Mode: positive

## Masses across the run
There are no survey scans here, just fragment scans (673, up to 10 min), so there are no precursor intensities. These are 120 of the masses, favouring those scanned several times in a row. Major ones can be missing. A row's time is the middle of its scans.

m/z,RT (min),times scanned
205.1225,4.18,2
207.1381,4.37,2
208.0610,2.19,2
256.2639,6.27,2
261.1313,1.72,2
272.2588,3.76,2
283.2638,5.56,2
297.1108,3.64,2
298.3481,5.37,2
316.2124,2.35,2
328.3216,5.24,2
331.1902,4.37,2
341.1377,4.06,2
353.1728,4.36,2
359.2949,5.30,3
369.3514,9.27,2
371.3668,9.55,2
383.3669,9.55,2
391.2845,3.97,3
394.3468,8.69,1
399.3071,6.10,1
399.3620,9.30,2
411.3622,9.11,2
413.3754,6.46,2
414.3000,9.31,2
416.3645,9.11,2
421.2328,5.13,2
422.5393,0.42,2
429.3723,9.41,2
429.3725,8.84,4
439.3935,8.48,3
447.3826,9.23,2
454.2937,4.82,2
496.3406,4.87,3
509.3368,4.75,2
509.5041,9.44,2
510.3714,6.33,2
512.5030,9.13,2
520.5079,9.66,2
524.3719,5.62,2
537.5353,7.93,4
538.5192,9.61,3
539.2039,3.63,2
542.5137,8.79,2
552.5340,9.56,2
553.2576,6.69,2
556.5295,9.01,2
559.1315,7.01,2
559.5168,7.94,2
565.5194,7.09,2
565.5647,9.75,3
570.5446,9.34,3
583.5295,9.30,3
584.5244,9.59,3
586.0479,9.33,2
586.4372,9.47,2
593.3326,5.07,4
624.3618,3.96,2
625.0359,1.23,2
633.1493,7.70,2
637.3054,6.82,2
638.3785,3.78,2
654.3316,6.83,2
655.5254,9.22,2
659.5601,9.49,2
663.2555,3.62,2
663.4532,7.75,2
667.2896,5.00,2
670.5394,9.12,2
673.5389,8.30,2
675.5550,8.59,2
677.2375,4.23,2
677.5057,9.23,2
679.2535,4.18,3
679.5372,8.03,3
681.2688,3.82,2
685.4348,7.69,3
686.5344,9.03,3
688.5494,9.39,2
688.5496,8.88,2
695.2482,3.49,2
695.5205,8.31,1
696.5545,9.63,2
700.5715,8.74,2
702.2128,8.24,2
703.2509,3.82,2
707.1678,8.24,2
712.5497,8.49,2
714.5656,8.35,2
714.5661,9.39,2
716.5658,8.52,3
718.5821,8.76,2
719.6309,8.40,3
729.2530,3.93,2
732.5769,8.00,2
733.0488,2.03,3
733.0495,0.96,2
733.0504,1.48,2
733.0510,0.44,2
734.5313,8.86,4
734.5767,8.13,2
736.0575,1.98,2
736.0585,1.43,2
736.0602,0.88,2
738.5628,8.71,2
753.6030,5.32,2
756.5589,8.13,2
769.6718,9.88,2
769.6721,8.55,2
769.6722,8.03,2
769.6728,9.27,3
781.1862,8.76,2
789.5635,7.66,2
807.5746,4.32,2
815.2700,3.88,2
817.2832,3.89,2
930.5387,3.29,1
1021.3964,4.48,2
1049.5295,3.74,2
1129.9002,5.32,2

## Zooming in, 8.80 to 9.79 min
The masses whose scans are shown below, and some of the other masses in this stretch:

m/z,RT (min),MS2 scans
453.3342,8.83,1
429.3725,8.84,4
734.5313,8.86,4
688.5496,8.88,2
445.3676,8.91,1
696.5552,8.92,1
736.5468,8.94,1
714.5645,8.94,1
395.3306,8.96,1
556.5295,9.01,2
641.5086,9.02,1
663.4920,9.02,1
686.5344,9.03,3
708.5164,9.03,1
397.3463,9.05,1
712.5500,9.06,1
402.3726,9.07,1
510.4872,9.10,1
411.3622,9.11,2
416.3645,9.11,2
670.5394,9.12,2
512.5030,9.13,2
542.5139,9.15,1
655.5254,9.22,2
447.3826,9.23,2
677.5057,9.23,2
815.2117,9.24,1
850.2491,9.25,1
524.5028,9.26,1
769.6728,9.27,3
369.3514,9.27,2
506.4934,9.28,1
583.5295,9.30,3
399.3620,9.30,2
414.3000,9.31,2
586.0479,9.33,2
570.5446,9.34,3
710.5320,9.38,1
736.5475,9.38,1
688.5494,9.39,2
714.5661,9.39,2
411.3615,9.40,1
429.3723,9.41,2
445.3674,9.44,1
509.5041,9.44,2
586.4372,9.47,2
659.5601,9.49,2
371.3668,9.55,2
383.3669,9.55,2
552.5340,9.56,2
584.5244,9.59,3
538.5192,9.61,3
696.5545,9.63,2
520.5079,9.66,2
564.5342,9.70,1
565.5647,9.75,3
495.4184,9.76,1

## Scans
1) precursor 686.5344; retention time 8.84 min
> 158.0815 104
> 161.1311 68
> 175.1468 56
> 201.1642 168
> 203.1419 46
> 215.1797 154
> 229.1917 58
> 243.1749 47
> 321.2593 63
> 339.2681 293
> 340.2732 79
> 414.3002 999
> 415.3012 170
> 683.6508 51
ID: Likely formula C42H71NO6 ([M+H]+, ion C42H72NO6+). Estimated probability 0.89.
Assigned peaks: 414.3002 = C26H40NO3+; 339.2681 = C24H35O+; 321.2593 = C24H33+; 243.1749 = C17H23O+; 215.1797 = C16H23+; 201.1642 = C15H21+; 158.0815 = C7H12NO3+
Possible structures for C42H71NO6 [M+H]+ (probability): CCCCCCC=CCCCCCCCC(=O)OC1CCC2(C)C(CCC3C2CC(O)C2(C)C(C(C)CCC(=O)NCC(=O)O)CCC32)C1: 0.48; CCCCCCC=CCCCCCCCC(=O)OC1CCC2(C)C(C1)CC(O)C1C2CCC2(C)C(C(C)CCC(=O)NCC(=O)O)CCC12 (in silico): 0.04; other: 0.48

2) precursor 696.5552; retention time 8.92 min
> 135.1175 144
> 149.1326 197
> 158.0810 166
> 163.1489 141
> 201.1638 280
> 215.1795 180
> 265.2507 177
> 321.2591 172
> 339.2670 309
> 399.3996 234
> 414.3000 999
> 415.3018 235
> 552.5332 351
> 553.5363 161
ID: Tentative composition C44H74NO5+. Estimated probability 0.80.
Assigned peaks: 414.3000 = C26H40NO3+; 399.3996 = C29H51+; 339.2670 = C24H35O+; 321.2591 = C24H33+; 215.1795 = C16H23+; 201.1638 = C15H21+; 163.1489 = C12H19+; 158.0810 = C7H12NO3+; 149.1326 = C11H17+; 135.1175 = C10H15+

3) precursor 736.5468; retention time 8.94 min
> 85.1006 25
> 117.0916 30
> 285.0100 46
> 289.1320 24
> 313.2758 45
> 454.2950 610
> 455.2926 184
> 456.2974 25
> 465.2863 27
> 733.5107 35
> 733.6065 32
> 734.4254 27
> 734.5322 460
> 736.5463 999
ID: Likely formula C44H75NO6 ([M+Na]+, ion C44H75NNaO6+).

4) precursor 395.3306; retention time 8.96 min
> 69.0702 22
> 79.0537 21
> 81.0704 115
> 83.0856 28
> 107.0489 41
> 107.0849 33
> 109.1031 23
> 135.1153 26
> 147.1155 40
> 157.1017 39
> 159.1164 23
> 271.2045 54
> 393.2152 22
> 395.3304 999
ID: Tentative composition C28H43O+. This spectrum alone may not be enough to confirm it. Estimated probability 0.60.
Assigned peaks: 395.3304 = C28H43O+ precursor; 271.2045 = C19H27O+ (C9H16 lost); 159.1164 = C12H15+; 157.1017 = C12H13+; 107.0849 = C8H11+; 107.0489 = C7H7O+; 83.0856 = C6H11+; 81.0704 = C6H9+; 79.0537 = C6H7+; 69.0702 = C5H9+

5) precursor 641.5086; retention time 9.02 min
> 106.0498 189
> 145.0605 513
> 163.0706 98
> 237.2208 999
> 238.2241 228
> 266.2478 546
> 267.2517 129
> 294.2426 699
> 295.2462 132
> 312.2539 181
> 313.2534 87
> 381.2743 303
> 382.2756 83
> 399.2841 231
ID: Likely formula C36H68N2O7 ([M+H]+, ion C36H69N2O7+). Estimated probability 1.00.
Assigned peaks: 399.2841 = C21H39N2O5+; 381.2743 = C21H37N2O4+; 313.2534 = C22H33O+; 312.2539 = C18H34NO3+; 294.2426 = C18H32NO2+; 266.2478 = C17H32NO+; 237.2208 = C16H29O+; 163.0706 = C5H11N2O4+; 145.0605 = C5H9N2O3+; 106.0498 = C3H8NO3+
Possible structures for C36H68N2O7 [M+H]+ (probability): Topostin D (D640), CCCCCCCCCCCCCC(CC(=O)NCC(=O)NC(CO)C(=O)O)OC(=O)CCCCCCCCCCCC(C)C: 0.21; CC(C)CCCCCCCCCCCC(=O)OC(CCCCCCCCCCC(C)C)CC(=O)NCC(=O)NC(CO)C(=O)O: 0.20; NAGlySer 15:0/16:0, CCCCCCCCCCCCCCC(=O)OC(CCCCCCCC)CCCCCCC(=O)NCC(=O)NC(CO)C(=O)O: 0.13; other: 0.46

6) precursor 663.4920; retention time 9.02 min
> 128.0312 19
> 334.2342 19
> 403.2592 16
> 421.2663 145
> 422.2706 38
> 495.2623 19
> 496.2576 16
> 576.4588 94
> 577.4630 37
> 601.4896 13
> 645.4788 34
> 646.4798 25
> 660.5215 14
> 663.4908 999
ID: Elutes with scan 5, and together they fit one molecule, C36H68N2O7, as [M+H]+ there and [M+Na]+ here. Tentatively Topostin D (D640), CCCCCCCCCCCCCC(CC(=O)NCC(=O)NC(CO)C(=O)O)OC(=O)CCCCCCCCCCCC(C)C or a related isomer (C36H68N2O7, [M+Na]+). Estimated probability 0.52.
Assigned peaks: 663.4908 = C36H68N2NaO7+ precursor; 645.4788 = C36H66N2NaO6+ (H2O lost); 601.4896 = C35H66N2NaO4+ (CH2O3 lost); 576.4588 = C33H63NNaO5+ (C3H5NO2 lost); 421.2663 = C21H38N2NaO5+; 403.2592 = C21H36N2NaO4+; 334.2342 = C18H33NNaO3+; 128.0312 = C3H7NNaO3+

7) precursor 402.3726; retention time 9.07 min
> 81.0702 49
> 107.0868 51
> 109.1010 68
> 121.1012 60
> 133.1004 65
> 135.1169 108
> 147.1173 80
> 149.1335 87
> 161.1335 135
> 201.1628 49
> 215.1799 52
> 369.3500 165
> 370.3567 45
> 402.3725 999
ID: Ion formula C27H48NO+; adduct and structure open. Estimated probability 0.99.
Assigned peaks: 402.3725 = C27H48NO+ precursor; 215.1799 = C16H23+ (C11H25NO lost); 201.1628 = C15H21+; 161.1335 = C12H17+; 149.1335 = C11H17+; 147.1173 = C11H15+; 135.1169 = C10H15+; 133.1004 = C10H13+; 121.1012 = C9H13+; 109.1010 = C8H13+; 81.0702 = C6H9+

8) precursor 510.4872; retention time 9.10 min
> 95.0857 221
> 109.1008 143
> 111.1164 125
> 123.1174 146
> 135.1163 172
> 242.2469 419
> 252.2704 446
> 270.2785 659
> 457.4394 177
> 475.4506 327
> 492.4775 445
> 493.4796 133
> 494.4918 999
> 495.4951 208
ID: Ion formula C32H64NO3+; adduct and structure open. Estimated probability 0.99. Class: Sphingolipids.
Assigned peaks: 492.4775 = C32H62NO2+ (H2O lost); 475.4506 = C32H59O2+ (H2O + NH3 lost); 457.4394 = C32H57O+ (2 H2O + NH3 lost); 270.2785 = C17H36NO+; 252.2704 = C17H34N+; 242.2469 = C15H32NO+; 135.1163 = C10H15+; 123.1174 = C9H15+; 111.1164 = C8H15+; 109.1008 = C8H13+; 95.0857 = C7H11+

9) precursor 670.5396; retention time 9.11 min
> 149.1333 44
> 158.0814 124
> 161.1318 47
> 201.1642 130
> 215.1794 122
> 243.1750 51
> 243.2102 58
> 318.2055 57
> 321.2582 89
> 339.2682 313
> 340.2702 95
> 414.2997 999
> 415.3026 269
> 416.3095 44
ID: Tentatively CCCCCCCCCCCCCCCC(=O)OC1CCC2(C)C(CCC3C2CC(O)C2(C)C(C(C)CCC(=O)NCC(=O)O)CCC32)C1 or a related isomer (C42H73NO6, [M+H-H2O]+). Estimated probability 0.56.
Assigned peaks: 414.2997 = C26H40NO3+; 339.2682 = C24H35O+; 321.2582 = C24H33+; 318.2055 = C19H28NO3+; 243.2102 = C18H27+; 243.1750 = C17H23O+; 215.1794 = C16H23+; 201.1642 = C15H21+; 161.1318 = C12H17+; 158.0814 = C7H12NO3+; 149.1333 = C11H17+

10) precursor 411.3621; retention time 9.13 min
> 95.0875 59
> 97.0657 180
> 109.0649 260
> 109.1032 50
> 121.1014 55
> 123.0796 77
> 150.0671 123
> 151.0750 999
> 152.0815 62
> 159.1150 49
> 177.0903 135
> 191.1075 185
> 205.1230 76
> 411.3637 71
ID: Ion formula C29H47O+; adduct and structure open. This scan alone may not settle the call. Some main peaks are unassigned, so the spectrum may be mixed.

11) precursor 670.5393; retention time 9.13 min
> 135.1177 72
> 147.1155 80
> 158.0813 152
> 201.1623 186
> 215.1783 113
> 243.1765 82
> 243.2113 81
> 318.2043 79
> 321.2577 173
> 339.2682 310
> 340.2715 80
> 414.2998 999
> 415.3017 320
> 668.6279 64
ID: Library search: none. No confident formula. Low-mass fragments fit 135.1177 C10H15+.

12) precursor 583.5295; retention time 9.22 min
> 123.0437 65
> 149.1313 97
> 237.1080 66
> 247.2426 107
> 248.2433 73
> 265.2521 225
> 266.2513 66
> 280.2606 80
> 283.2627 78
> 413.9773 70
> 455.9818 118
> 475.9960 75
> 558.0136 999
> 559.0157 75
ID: Ion formula C36H71O5+; adduct and structure open. This scan alone may not settle the call. Some main peaks are unassigned, so the spectrum may be mixed.

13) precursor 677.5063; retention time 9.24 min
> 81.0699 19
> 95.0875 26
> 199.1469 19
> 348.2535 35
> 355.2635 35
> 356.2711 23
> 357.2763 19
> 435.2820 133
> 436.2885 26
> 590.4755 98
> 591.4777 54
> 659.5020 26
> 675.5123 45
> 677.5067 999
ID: Tentative composition C37H70N2NaO7+. Estimated probability 0.56.
Assigned peaks: 677.5067 = C37H70N2NaO7+ precursor; 435.2820 = C22H40N2NaO5+; 355.2635 = C24H35O2+; 348.2535 = C21H34NO3+; 81.0699 = C6H9+
Possible structures for C37H70N2O7 [M+Na]+ (probability): CC(C)CCCCCCCCCCCC(=O)OC(CCCCCCCCCCCC(C)C)CC(=O)NCC(=O)NC(CO)C(=O)O: 0.29; CCCC(C)CCCCCCCCCC(CC(=O)NCC(=O)NC(CO)C(=O)O)OC(=O)CCCCCCCCCCCC(C)C: 0.03; other: 0.68

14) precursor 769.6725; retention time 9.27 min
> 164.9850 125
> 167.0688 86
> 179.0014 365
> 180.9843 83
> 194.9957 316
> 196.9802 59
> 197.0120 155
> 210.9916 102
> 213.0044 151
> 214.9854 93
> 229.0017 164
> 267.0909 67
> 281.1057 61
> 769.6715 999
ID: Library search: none. No confident formula.

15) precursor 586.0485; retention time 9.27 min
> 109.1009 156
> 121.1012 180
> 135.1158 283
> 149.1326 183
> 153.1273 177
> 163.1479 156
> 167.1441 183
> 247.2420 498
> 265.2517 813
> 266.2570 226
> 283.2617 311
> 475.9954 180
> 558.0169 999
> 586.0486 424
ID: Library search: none. No confident formula. Losses from the precursor: C2H4 to 558.0169. Low-mass fragments fit 167.1441 C11H19O+, 163.1479 C12H19+, 149.1326 C11H17+, 121.1012 C9H13+, 109.1009 C8H13+.

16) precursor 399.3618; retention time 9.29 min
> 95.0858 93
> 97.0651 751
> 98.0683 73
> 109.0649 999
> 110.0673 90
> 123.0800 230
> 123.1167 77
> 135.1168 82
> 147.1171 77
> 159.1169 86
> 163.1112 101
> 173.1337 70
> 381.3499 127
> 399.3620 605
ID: Tentatively campest-4-en-3-one, CC(C)C(C)CCC(C)C1CCC2C3CCC4=CC(=O)CCC4(C)C3CCC12C (C28H46O, [M+H]+). Estimated probability 0.69.
Assigned peaks: 399.3620 = C28H47O+ precursor; 381.3499 = C28H45+ (H2O lost); 173.1337 = C13H17+; 163.1112 = C11H15O+; 159.1169 = C12H15+; 147.1171 = C11H15+; 135.1168 = C10H15+; 123.1167 = C9H15+; 123.0800 = C8H11O+; 109.0649 = C7H9O+; 97.0651 = C6H9O+; 95.0858 = C7H11+
Possible structures for C28H46O [M+H]+ (probability): campest-4-en-3-one, CC(C)C(C)CCC(C)C1CCC2C3CCC4=CC(=O)CCC4(C)C3CCC12C: 0.69; CCC(C)CCCC(C)C1CCC2C3CCC4=CC(=O)CCC4(C)C3CCC12C: 0.03; other: 0.28

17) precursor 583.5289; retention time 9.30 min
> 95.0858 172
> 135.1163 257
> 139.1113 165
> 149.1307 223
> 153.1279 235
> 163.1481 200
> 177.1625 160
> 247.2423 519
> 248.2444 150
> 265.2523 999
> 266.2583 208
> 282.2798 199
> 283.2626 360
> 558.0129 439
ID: Likely formula C36H70O5 ([M+H]+, ion C36H71O5+). Estimated probability 0.89.
Assigned peaks: 283.2626 = C18H35O2+; 265.2523 = C18H33O+; 247.2423 = C18H31+; 163.1481 = C12H19+; 153.1279 = C10H17O+; 139.1113 = C9H15O+; 135.1163 = C10H15+; 95.0858 = C7H11+
Possible structures for C36H70O5 [M+H]+ (probability): 12-(12-hydroxyoctadecanoyloxy)octadecanoic acid, CCCCCCC(O)CCCCCCCCCCC(=O)OC(CCCCCC)CCCCCCCCCCC(=O)O: 0.16; 12-(7-hydroxyoctadecanoyloxy)octadecanoic acid, CCCCCCCCCCCC(O)CCCCCC(=O)OC(CCCCCC)CCCCCCCCCCC(=O)O: 0.05; 8-hydroxyoctadecanoyl 8-hydroxyoctadecanoate, CCCCCCCCCCC(O)CCCCCCC(=O)OC(=O)CCCCCCC(O)CCCCCCCCCC: 0.03; other: 0.76

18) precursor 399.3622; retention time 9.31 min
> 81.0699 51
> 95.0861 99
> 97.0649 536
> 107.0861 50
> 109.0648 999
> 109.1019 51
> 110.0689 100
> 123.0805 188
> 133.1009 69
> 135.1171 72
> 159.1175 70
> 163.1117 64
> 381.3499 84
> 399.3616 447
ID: Tentatively campest-4-en-3-one, CC(C)C(C)CCC(C)C1CCC2C3CCC4=CC(=O)CCC4(C)C3CCC12C (C28H46O, [M+H]+). Estimated probability 0.69. Class: Steroids and steroid derivatives.
Assigned peaks: 399.3616 = C28H47O+ precursor; 381.3499 = C28H45+ (H2O lost); 163.1117 = C11H15O+; 159.1175 = C12H15+; 135.1171 = C10H15+; 133.1009 = C10H13+; 123.0805 = C8H11O+; 109.1019 = C8H13+; 109.0648 = C7H9O+; 107.0861 = C8H11+; 97.0649 = C6H9O+; 95.0861 = C7H11+; 81.0699 = C6H9+
Possible structures for C28H46O [M+H]+ (probability): campest-4-en-3-one, CC(C)C(C)CCC(C)C1CCC2C3CCC4=CC(=O)CCC4(C)C3CCC12C: 0.69; CCC(C)CCCC(C)C1CCC2C3CCC4=CC(=O)CCC4(C)C3CCC12C: 0.03; other: 0.28

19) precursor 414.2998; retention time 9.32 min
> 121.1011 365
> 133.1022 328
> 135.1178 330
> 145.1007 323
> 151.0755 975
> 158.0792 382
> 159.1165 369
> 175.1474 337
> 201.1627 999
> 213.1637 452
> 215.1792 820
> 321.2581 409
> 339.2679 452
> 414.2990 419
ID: Tentative composition C26H40NO3+. May be an in-source fragment. Estimated probability 0.66.
Assigned peaks: 414.2990 = C26H40NO3+ precursor; 339.2679 = C24H35O+ (C2H5NO2 lost); 321.2581 = C24H33+ (C2H7NO3 lost); 215.1792 = C16H23+ (C10H17NO3 lost); 213.1637 = C16H21+; 175.1474 = C13H19+; 159.1165 = C12H15+; 151.0755 = C9H11O2+; 145.1007 = C11H13+; 135.1178 = C10H15+; 133.1022 = C10H13+; 121.1011 = C9H13+

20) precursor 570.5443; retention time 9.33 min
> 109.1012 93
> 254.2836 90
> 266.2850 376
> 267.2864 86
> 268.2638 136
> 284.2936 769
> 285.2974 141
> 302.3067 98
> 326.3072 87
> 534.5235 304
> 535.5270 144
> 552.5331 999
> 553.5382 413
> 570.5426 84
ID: A weak lead: Cer 35:0;O3, C35H71NO4, [M+H]+. Estimated probability 0.52.
Assigned peaks: 570.5426 = C35H72NO4+ precursor; 552.5331 = C35H70NO3+ (H2O lost); 534.5235 = C35H68NO2+ (2 H2O lost); 326.3072 = C20H40NO2+; 302.3067 = C18H40NO2+; 284.2936 = C18H38NO+; 268.2638 = C17H34NO+; 266.2850 = C18H36N+; 254.2836 = C17H36N+; 109.1012 = C8H13+

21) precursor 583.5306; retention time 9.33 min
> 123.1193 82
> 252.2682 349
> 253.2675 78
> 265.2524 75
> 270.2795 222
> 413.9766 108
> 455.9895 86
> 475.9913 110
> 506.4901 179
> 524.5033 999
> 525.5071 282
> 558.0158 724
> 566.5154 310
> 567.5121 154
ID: Ion formula C36H71O5+; adduct and structure open. This scan alone may not settle the call. Some main peaks are unassigned, so the spectrum may be mixed.

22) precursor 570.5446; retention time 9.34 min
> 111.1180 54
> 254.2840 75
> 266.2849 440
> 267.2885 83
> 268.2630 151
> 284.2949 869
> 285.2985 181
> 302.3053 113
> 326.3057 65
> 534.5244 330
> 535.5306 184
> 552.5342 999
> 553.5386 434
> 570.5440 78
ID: A weak lead: Cer 35:0;O3, C35H71NO4, [M+H]+. Estimated probability 0.52.
Assigned peaks: 570.5440 = C35H72NO4+ precursor; 552.5342 = C35H70NO3+ (H2O lost); 534.5244 = C35H68NO2+ (2 H2O lost); 326.3057 = C20H40NO2+; 302.3053 = C18H40NO2+; 284.2949 = C18H38NO+; 268.2630 = C17H34NO+; 266.2849 = C18H36N+; 254.2840 = C17H36N+

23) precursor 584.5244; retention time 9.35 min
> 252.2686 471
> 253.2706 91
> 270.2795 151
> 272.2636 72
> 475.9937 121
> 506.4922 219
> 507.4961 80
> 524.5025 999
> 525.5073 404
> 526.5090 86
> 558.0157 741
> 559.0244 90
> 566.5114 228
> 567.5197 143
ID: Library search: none. No confident formula. Losses from the precursor: C2H4O2 to 524.5025.

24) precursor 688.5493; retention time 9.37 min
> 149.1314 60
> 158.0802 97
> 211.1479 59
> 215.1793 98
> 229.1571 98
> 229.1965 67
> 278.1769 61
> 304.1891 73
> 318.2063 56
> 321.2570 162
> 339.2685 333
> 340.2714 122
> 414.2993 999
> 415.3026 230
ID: Tentatively CCCCCCCCCCCCCCCC(=O)OC1CCC2(C)C(CCC3C2CC(O)C2(C)C(C(C)CCC(=O)NCC(=O)O)CCC32)C1 or a related isomer (C42H73NO6, [M+H]+). Estimated probability 0.52. Class: Steroids and steroid derivatives.
Assigned peaks: 414.2993 = C26H40NO3+; 339.2685 = C24H35O+; 321.2570 = C24H33+; 318.2063 = C19H28NO3+; 278.1769 = C16H24NO3+; 229.1965 = C17H25+; 215.1793 = C16H23+; 211.1479 = C16H19+
Possible structures for C42H73NO6 [M+H]+ (probability): CCCCCCCCCCCCCCCC(=O)OC1CCC2(C)C(CCC3C2CC(O)C2(C)C(C(C)CCC(=O)NCC(=O)O)CCC32)C1: 0.43; other: 0.57

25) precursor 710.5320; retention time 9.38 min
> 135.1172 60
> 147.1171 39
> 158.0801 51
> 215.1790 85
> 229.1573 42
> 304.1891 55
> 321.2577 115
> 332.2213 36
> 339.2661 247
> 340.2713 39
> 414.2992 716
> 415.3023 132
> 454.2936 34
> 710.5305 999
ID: Appears at about the same time as scan 24, and the two masses fit one molecule, C42H73NO6, as [M+H]+ there and [M+Na]+ here. That would make the ion C42H73NNaO6+.
Assigned peaks: 710.5305 = C42H73NNaO6+ precursor; 454.2936 = C26H41NNaO4+; 339.2661 = C22H36NaO+; 321.2577 = C24H33+; 304.1891 = C16H27NNaO3+; 229.1573 = C14H22NaO+; 215.1790 = C16H23+; 147.1171 = C11H15+; 135.1172 = C10H15+

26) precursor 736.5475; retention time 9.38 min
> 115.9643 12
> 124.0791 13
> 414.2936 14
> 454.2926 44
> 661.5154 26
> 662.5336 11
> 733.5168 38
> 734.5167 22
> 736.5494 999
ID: Likely formula C44H75NO6 ([M+Na]+, ion C44H75NNaO6+).

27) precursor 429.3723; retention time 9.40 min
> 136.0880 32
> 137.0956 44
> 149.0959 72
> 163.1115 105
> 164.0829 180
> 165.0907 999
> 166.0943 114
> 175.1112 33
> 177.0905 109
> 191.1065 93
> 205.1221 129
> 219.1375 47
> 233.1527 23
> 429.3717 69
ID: Likely formula C29H48O2 ([M+H]+, ion C29H49O2+). Estimated probability 0.74.
Assigned peaks: 429.3717 = C29H49O2+ precursor; 219.1375 = C14H19O2+; 205.1221 = C13H17O2+; 191.1065 = C12H15O2+; 177.0905 = C11H13O2+; 165.0907 = C10H13O2+; 164.0829 = C10H12O2+•; 163.1115 = C11H15O+; 149.0959 = C10H13O+; 137.0956 = C9H13O+

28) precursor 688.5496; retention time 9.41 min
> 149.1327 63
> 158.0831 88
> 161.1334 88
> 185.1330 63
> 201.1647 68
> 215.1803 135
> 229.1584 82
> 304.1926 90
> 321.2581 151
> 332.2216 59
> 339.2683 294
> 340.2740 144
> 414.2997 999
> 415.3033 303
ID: Tentatively CCCCCCCCCCCCCCCC(=O)OC1CCC2(C)C(CCC3C2CC(O)C2(C)C(C(C)CCC(=O)NCC(=O)O)CCC32)C1 or a related isomer (C42H73NO6, [M+H]+). Estimated probability 0.52.
Assigned peaks: 414.2997 = C26H40NO3+; 339.2683 = C24H35O+; 332.2216 = C20H30NO3+; 321.2581 = C24H33+; 304.1926 = C18H26NO3+; 229.1584 = C16H21O+; 215.1803 = C16H23+; 201.1647 = C15H21+; 185.1330 = C14H17+; 161.1334 = C12H17+; 149.1327 = C11H17+
Possible structures for C42H73NO6 [M+H]+ (probability): CCCCCCCCCCCCCCCC(=O)OC1CCC2(C)C(CCC3C2CC(O)C2(C)C(C(C)CCC(=O)NCC(=O)O)CCC32)C1: 0.42; other: 0.58

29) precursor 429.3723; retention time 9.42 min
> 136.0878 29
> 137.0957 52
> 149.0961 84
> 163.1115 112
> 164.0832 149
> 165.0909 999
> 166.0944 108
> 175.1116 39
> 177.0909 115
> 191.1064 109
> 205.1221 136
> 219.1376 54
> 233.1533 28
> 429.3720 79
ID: Likely formula C29H48O2 ([M+H]+, ion C29H49O2+). Estimated probability 0.74.
Assigned peaks: 429.3720 = C29H49O2+ precursor; 219.1376 = C14H19O2+; 205.1221 = C13H17O2+; 191.1064 = C12H15O2+; 177.0909 = C11H13O2+; 165.0909 = C10H13O2+; 164.0832 = C10H12O2+•; 163.1115 = C11H15O+; 149.0961 = C10H13O+; 137.0957 = C9H13O+

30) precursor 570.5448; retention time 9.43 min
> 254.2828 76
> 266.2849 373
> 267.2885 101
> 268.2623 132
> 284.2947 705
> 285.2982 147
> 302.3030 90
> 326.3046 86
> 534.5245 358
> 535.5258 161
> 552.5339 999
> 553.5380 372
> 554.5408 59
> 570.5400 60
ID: A weak lead: Cer 35:0;O3, C35H71NO4, [M+H]+. Estimated probability 0.52.
Assigned peaks: 570.5400 = C35H72NO4+ precursor; 552.5339 = C35H70NO3+ (H2O lost); 534.5245 = C35H68NO2+ (2 H2O lost); 326.3046 = C20H40NO2+; 284.2947 = C18H38NO+; 268.2623 = C17H34NO+; 266.2849 = C18H36N+

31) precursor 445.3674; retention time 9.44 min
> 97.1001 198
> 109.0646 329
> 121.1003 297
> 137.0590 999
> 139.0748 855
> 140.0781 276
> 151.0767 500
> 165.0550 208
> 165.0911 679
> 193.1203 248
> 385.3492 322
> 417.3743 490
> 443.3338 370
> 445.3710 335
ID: Tentative composition C29H49O3+. Estimated probability 0.66.
Assigned peaks: 445.3710 = C29H49O3+ precursor; 417.3743 = C28H49O2+ (CO lost); 385.3492 = C27H45O+ (C2H4O2 lost); 165.0911 = C10H13O2+; 165.0550 = C9H9O3+; 139.0748 = C8H11O2+; 137.0590 = C8H9O2+; 109.0646 = C7H9O+
Possible structures for C29H48O3 [M+H]+ (probability): CC(=CC(=O)c1c(C)c(O)c(C)c(C)c1O)CCCC(C)CCCC(C)CCCC(C)C: 0.06; CC(=O)Oc1cc(C)c2c(c1)CCC(C)(CCCC(C)CCCC(C)CCCC(C)C)O2: 0.04; other: 0.90

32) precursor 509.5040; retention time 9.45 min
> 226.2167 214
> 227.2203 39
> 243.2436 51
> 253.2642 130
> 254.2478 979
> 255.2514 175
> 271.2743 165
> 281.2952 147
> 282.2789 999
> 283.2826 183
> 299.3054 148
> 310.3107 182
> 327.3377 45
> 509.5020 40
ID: Tentatively N-[2-(tetradecanoylamino)ethyl]hexadecanamide, CCCCCCCCCCCCCCCC(=O)NCCNC(=O)CCCCCCCCCCCCC or a related isomer (C32H64N2O2, [M+H]+). Estimated probability 0.50.
Assigned peaks: 509.5020 = C32H65N2O2+ precursor; 327.3377 = C20H43N2O+ (C12H22O lost); 310.3107 = C20H40NO+ (C12H25NO lost); 299.3054 = C18H39N2O+; 282.2789 = C18H36NO+; 281.2952 = C18H37N2+; 271.2743 = C16H35N2O+; 254.2478 = C16H32NO+; 253.2642 = C16H33N2+; 243.2436 = C14H31N2O+; 226.2167 = C14H28NO+

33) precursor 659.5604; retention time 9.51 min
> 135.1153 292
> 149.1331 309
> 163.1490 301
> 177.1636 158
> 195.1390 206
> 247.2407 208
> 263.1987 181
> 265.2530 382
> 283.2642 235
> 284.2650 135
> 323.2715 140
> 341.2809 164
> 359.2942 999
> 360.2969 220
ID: Likely formula C42H74O5 ([M+H]+, ion C42H75O5+). Estimated probability 0.79.
Assigned peaks: 359.2942 = C24H39O2+; 283.2642 = C18H35O2+; 265.2530 = C18H33O+; 195.1390 = C12H19O2+; 177.1636 = C13H21+; 163.1490 = C12H19+; 149.1331 = C11H17+
Possible structures for C42H74O5 [M+H]+ (probability): CCCCCCC(O)CCCCCCCCCCC(=O)OC1CCC2(C)C(CCC3C2CCC2(C)C(C(C)CCC(=O)O)CCC32)C1 (in silico): 0.11; CCCCCCC(O)CCCCCCCCCCC(=O)OC1CC2C(CCC3CCCCC32C)C2CCC(C(C)CCC(=O)O)C12C (in silico): 0.08; other: 0.81

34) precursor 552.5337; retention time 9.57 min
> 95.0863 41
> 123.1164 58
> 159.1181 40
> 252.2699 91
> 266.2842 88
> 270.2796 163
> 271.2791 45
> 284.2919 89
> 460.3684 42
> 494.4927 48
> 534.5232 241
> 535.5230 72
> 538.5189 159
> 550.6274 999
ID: Ion formula C35H70NO3+; adduct and structure open. Some main peaks are unassigned, so the spectrum may be mixed.

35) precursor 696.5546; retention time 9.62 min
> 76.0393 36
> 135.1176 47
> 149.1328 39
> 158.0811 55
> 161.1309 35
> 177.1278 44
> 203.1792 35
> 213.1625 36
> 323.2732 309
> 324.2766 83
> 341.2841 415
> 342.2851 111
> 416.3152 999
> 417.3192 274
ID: [M+H]+ of C44H73NO5; probably CCCCCC=CCC=CCCCCCCCC(=O)OC1CCC2(C)C(CCC3C2CCC2(C)C(C(C)CCC(=O)NCC(=O)O)CCC32)C1 or a near isomer. Estimated probability 0.72.
Assigned peaks: 416.3152 = C26H42NO3+; 341.2841 = C24H37O+; 323.2732 = C24H35+; 177.1278 = C12H17O+; 158.0811 = C7H12NO3+; 135.1176 = C10H15+

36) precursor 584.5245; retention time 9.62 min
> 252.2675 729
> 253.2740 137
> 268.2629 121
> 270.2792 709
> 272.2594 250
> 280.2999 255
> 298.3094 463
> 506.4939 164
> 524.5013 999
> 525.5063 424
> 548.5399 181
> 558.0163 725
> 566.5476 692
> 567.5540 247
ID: Tentative composition C35H70NO5+. Estimated probability 0.56.
Assigned peaks: 524.5013 = C33H66NO3+ (C2H4O2 lost); 506.4939 = C33H64NO2+ (C2H6O3 lost); 298.3094 = C19H40NO+; 280.2999 = C19H38N+; 272.2594 = C16H34NO2+; 270.2792 = C17H36NO+; 268.2629 = C17H34NO+; 252.2675 = C17H34N+

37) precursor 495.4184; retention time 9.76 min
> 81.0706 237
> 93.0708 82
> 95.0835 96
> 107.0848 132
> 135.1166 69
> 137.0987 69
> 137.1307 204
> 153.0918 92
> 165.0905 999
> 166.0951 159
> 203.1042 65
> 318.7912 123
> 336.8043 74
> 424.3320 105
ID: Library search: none. Formula candidates: C34H55O2+, score 0.46. Low-mass fragments fit 153.0918 C9H13O2+, 135.1166 C10H15+, 107.0848 C8H11+, 93.0708 C7H9+, 81.0706 C6H9+.

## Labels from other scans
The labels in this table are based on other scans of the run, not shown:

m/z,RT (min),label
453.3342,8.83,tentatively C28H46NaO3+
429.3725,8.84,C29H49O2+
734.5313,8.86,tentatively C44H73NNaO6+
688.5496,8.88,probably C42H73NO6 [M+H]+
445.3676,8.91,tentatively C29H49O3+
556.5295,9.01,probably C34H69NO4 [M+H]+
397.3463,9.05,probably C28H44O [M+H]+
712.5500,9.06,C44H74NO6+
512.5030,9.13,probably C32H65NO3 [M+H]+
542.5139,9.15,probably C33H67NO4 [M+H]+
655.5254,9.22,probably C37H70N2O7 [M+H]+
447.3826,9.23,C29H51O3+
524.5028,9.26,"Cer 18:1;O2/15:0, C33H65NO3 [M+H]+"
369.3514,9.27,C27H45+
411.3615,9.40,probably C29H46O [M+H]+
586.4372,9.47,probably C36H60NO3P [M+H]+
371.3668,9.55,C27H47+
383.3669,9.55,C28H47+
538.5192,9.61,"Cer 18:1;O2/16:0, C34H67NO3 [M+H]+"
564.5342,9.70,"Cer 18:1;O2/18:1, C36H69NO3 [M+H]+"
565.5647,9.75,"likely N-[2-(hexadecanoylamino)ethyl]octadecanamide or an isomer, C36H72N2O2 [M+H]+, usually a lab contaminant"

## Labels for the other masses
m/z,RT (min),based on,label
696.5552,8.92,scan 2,tentatively C44H74NO5+
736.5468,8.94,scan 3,probably C44H75NO6 [M+Na]+
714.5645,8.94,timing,probably [M+H]+ of the molecule that gives 736.5468 (C44H75NO6)
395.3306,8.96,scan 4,tentatively C28H43O+
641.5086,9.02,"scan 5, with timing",probably [M+H]+ of the molecule that gives 663.4920 (tentatively Topostin D (D640) or an isomer)
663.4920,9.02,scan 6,"tentatively Topostin D (D640) or an isomer, C36H68N2O7 [M+Na]+"
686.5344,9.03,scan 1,probably C42H71NO6 [M+H]+
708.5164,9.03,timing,probably [M+Na]+ of the molecule that gives 686.5344 (C42H71NO6)
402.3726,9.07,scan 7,C27H48NO+
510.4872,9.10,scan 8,C32H64NO3+
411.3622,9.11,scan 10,probably C29H47O+ (the spectrum may be mixed)
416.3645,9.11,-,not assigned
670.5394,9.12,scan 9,"tentatively CCCCCCCCCCCCCCCC(=O)OC1CCC2(C)C(CCC3C2CC(O)C2(C)C(C(C)CCC(=O)NCC(=O)O)CCC32)C1 or an isomer, C42H73NO6 [M+H-H2O]+"
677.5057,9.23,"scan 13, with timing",probably [M+Na]+ of the molecule that gives 655.5254 (C37H70N2O7)
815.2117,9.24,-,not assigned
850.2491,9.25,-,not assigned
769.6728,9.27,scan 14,not assigned
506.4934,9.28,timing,probably [M+H-H2O]+ of the molecule that gives 524.5028 (Cer 18:1;O2/15:0)
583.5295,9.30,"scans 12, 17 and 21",probably C36H70O5 [M+H]+
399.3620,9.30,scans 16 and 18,"tentatively campest-4-en-3-one, C28H46O [M+H]+"
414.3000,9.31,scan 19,tentatively C26H40NO3+
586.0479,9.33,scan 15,not assigned
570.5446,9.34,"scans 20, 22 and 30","tentatively Cer 35:0;O3, C35H71NO4 [M+H]+"
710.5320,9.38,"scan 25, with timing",probably [M+Na]+ of the molecule that gives 688.5494 (C42H73NO6)
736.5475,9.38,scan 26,probably C44H75NO6 [M+Na]+
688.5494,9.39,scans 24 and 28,"tentatively CCCCCCCCCCCCCCCC(=O)OC1CCC2(C)C(CCC3C2CC(O)C2(C)C(C(C)CCC(=O)NCC(=O)O)CCC32)C1 or an isomer, C42H73NO6 [M+H]+"
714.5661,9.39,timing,probably [M+H]+ of the molecule that gives 736.5475 (C44H75NO6)
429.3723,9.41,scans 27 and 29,probably C29H48O2 [M+H]+
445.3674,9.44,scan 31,tentatively C29H49O3+
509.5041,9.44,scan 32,"tentatively N-[2-(tetradecanoylamino)ethyl]hexadecanamide or an isomer, C32H64N2O2 [M+H]+, usually a lab contaminant"
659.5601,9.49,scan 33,probably C42H74O5 [M+H]+
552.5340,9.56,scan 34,probably C35H70NO3+ (the spectrum may be mixed)
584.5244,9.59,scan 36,tentatively C35H70NO5+
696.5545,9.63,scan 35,"likely CCCCCC=CCC=CCCCCCCCC(=O)OC1CCC2(C)C(CCC3C2CCC2(C)C(C(C)CCC(=O)NCC(=O)O)CCC32)C1 or an isomer, C44H73NO5 [M+H]+"
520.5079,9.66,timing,probably [M+H-H2O]+ of the molecule that gives 538.5192 (Cer 18:1;O2/16:0)
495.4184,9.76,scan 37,not assigned

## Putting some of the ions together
- At 8.94 min, 2 masses probably come from one molecule, C44H75NO6: 736.5468 [M+Na]+ and 714.5645 [M+H]+.
- At 9.02 min, 2 masses probably come from one molecule, tentatively Topostin D (D640) or an isomer (C36H68N2O7): 663.4920 [M+Na]+ and 641.5086 [M+H]+.
- At 9.03 min, 2 masses probably come from one molecule, C42H71NO6: 686.5344 [M+H]+ and 708.5164 [M+Na]+.
- At 9.22 min, 2 masses probably come from one molecule, C37H70N2O7: 655.5254 [M+H]+ and 677.5057 [M+Na]+.
- At 9.26 min, 2 masses probably come from one molecule, Cer 18:1;O2/15:0 (C33H65NO3): 524.5028 [M+H]+ and 506.4934 [M+H-H2O]+.
- At 9.38 min, 2 masses probably come from one molecule, C44H75NO6: 736.5475 [M+Na]+ and 714.5661 [M+H]+.
- At 9.39 min, 2 masses probably come from one molecule, tentatively CCCCCCCCCCCCCCCC(=O)OC1CCC2(C)C(CCC3C2CC(O)C2(C)C(C(C)CCC(=O)NCC(=O)O)CCC32)C1 or an isomer (C42H73NO6): 688.5494 [M+H]+ and 710.5320 [M+Na]+.
- At 9.61 min, 2 masses probably come from one molecule, Cer 18:1;O2/16:0 (C34H67NO3): 538.5192 [M+H]+ and 520.5079 [M+H-H2O]+.